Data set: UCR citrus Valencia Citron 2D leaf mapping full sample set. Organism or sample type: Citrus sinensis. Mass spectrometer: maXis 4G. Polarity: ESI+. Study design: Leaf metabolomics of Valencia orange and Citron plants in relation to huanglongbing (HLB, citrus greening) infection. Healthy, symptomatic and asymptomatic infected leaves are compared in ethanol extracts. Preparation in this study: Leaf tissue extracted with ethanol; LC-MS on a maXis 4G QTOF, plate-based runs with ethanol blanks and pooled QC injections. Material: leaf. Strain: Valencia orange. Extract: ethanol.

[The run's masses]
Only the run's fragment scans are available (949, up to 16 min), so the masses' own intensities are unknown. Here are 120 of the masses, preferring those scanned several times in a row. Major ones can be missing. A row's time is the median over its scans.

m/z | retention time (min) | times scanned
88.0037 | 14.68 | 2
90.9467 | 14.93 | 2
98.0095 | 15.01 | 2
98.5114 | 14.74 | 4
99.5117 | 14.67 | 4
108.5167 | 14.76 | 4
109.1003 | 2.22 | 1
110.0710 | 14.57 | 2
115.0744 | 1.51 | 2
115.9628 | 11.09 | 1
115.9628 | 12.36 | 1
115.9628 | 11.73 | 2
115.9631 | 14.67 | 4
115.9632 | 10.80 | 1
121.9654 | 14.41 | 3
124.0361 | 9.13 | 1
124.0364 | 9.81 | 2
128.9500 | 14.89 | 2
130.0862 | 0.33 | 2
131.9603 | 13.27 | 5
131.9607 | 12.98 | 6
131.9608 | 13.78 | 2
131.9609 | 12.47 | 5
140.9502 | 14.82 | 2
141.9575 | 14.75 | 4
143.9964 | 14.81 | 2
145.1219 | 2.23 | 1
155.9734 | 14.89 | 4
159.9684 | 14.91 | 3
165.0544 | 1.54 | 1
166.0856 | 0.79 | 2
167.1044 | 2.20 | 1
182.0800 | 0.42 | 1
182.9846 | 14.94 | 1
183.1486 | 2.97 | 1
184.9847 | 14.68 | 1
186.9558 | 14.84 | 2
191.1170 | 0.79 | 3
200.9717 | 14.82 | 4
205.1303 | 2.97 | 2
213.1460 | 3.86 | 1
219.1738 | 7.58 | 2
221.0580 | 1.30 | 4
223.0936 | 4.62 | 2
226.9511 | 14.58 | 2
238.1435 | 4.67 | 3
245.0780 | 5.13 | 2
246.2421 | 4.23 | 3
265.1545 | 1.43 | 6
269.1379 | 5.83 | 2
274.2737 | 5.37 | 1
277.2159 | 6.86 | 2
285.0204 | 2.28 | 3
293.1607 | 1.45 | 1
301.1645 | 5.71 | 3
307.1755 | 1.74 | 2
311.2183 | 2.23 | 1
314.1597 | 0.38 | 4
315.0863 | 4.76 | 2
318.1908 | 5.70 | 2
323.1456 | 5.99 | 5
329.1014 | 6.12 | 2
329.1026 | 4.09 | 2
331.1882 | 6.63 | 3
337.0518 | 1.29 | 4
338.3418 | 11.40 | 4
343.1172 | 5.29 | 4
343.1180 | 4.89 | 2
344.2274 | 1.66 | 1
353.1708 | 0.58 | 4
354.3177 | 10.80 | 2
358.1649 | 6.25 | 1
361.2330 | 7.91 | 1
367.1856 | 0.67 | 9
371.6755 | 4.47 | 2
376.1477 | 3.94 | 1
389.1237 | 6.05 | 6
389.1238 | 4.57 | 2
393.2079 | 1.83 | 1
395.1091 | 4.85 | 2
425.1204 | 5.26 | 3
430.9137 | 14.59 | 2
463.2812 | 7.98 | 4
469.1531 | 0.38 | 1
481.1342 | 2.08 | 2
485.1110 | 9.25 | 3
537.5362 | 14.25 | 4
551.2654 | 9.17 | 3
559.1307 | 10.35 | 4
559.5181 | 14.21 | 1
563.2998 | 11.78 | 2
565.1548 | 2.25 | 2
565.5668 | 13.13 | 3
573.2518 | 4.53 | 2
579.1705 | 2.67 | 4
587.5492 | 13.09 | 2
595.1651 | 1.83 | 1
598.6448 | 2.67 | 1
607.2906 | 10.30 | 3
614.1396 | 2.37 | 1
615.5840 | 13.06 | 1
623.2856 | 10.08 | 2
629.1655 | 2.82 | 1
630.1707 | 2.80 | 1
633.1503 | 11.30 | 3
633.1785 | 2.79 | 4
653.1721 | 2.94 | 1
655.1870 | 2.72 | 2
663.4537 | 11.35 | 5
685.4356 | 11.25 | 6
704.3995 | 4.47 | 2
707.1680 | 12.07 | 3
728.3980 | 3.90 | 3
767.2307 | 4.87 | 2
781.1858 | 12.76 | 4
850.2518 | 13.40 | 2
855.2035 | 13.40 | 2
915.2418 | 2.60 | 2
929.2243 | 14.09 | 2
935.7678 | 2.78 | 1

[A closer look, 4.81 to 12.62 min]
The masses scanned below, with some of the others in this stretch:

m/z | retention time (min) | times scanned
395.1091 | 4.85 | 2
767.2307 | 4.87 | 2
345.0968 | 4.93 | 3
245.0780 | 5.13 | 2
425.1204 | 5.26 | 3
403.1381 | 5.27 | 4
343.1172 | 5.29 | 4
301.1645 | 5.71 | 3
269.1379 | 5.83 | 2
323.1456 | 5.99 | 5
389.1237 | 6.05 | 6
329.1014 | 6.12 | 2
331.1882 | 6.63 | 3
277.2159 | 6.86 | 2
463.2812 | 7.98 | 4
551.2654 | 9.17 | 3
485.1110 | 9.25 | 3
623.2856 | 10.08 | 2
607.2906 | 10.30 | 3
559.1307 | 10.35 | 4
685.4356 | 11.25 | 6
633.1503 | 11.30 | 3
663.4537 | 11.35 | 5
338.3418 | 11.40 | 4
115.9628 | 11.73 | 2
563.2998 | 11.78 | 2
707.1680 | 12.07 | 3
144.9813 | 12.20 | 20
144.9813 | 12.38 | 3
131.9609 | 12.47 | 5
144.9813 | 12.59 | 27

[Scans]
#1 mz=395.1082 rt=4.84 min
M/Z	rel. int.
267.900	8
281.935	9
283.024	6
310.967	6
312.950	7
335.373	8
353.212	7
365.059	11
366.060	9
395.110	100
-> Ion formula C20H20NaO7+; adduct and structure open. A better scan would help confirm this.

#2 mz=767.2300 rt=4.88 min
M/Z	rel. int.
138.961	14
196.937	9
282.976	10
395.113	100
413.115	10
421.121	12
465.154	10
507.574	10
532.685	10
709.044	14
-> Ion formula C40H40NaO14+; adduct and structure open. A better scan would help confirm this. Confidence 0.90.

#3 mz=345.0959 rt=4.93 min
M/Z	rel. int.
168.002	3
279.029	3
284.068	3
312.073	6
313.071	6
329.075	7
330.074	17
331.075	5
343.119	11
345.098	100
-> Likely formula C18H16O7 ([M+H]+, ion C18H17O7+).

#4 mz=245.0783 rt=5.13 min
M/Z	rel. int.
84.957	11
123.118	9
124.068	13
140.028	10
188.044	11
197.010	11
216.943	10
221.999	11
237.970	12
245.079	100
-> Best ion formula, uncertain: C12H14NaO4+. A better scan would help confirm this.

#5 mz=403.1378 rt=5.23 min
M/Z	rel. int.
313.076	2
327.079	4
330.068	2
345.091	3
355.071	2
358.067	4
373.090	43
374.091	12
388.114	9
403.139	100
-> Likely formula C21H22O8 ([M+H]+, ion C21H23O8+). Confidence 0.99. Class: Flavonoids.
Assigned peaks:
  m/z 373.090 C19H17O8+ loss of C2H6
  m/z 403.139 C21H23O8+ precursor
Candidates for C21H22O8 [M+H]+, with the chance of each:
  0.11 Nobiletin, COc1ccc(-c2cc(=O)c3c(OC)c(OC)c(OC)c(OC)c3o2)cc1OC
  0.05 Hexamethylquercetagetin, COc1ccc(-c2oc3cc(OC)c(OC)c(OC)c3c(=O)c2OC)cc1OC
  0.04 COc1ccc(OC)c(-c2cc(=O)c3c(OC)c(OC)c(OC)c(OC)c3o2)c1
  0.80 other

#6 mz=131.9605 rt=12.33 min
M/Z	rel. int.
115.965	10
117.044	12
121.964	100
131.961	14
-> Likely inorganic or metal-containing ion. A better scan would help confirm this. Confidence 0.68.

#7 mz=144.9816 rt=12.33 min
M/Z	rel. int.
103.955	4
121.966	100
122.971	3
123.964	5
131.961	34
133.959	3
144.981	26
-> Likely inorganic or metal-containing ion. Confidence 0.80.

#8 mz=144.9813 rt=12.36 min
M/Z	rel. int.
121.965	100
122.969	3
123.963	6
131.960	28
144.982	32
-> Likely inorganic or metal-containing ion. Confidence 0.80.

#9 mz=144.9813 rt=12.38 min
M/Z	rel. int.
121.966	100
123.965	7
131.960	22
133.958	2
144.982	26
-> Likely inorganic or metal-containing ion. Confidence 0.80.

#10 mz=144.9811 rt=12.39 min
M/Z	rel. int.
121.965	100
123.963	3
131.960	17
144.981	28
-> Likely inorganic or metal-containing ion. Confidence 0.80.

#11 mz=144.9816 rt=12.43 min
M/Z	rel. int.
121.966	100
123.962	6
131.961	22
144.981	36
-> Likely inorganic or metal-containing ion. Confidence 0.80.

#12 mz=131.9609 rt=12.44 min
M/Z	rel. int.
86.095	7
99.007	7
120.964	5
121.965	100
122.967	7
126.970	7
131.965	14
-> Likely inorganic or metal-containing ion. Confidence 0.80.

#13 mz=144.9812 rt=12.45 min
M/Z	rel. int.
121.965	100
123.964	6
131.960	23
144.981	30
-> Likely inorganic or metal-containing ion. Confidence 0.80.

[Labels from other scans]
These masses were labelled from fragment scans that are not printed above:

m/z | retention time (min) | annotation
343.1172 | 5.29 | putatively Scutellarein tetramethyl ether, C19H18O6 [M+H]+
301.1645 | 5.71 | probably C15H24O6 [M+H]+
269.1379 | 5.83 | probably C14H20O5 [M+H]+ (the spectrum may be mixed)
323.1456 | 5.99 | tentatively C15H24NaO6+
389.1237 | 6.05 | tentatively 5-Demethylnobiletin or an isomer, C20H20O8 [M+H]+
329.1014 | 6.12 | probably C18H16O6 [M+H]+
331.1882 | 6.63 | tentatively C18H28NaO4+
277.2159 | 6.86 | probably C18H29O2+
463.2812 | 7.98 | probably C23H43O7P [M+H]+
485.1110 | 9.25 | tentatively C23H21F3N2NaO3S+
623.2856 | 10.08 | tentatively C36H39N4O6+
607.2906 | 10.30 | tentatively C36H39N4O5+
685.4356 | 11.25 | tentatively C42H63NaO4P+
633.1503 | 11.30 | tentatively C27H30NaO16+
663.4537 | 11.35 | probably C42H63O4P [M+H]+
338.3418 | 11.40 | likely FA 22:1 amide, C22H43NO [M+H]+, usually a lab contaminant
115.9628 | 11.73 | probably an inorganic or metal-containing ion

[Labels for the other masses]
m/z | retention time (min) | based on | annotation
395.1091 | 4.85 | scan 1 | probably C20H20NaO7+
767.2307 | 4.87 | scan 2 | probably C40H40NaO14+
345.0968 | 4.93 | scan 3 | probably C18H16O7 [M+H]+
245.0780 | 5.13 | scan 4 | tentatively C12H14NaO4+
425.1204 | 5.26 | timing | probably [M+Na]+ of the molecule that gives 403.1381 (C21H22O8)
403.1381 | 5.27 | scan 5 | probably C21H22O8 [M+H]+
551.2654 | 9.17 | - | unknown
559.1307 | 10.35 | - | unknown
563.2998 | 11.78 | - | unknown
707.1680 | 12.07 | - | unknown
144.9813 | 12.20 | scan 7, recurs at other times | probably an inorganic or metal-containing ion (perhaps background, or a peak's tail)
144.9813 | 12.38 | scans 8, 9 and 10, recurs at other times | probably an inorganic or metal-containing ion (perhaps background, or a peak's tail)
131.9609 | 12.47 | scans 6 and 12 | probably an inorganic or metal-containing ion
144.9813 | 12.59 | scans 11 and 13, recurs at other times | probably an inorganic or metal-containing ion (perhaps background, or a peak's tail)

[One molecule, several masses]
- At 5.27 min, 2 masses probably come from one molecule, C21H22O8: 403.1381 [M+H]+ and 425.1204 [M+Na]+.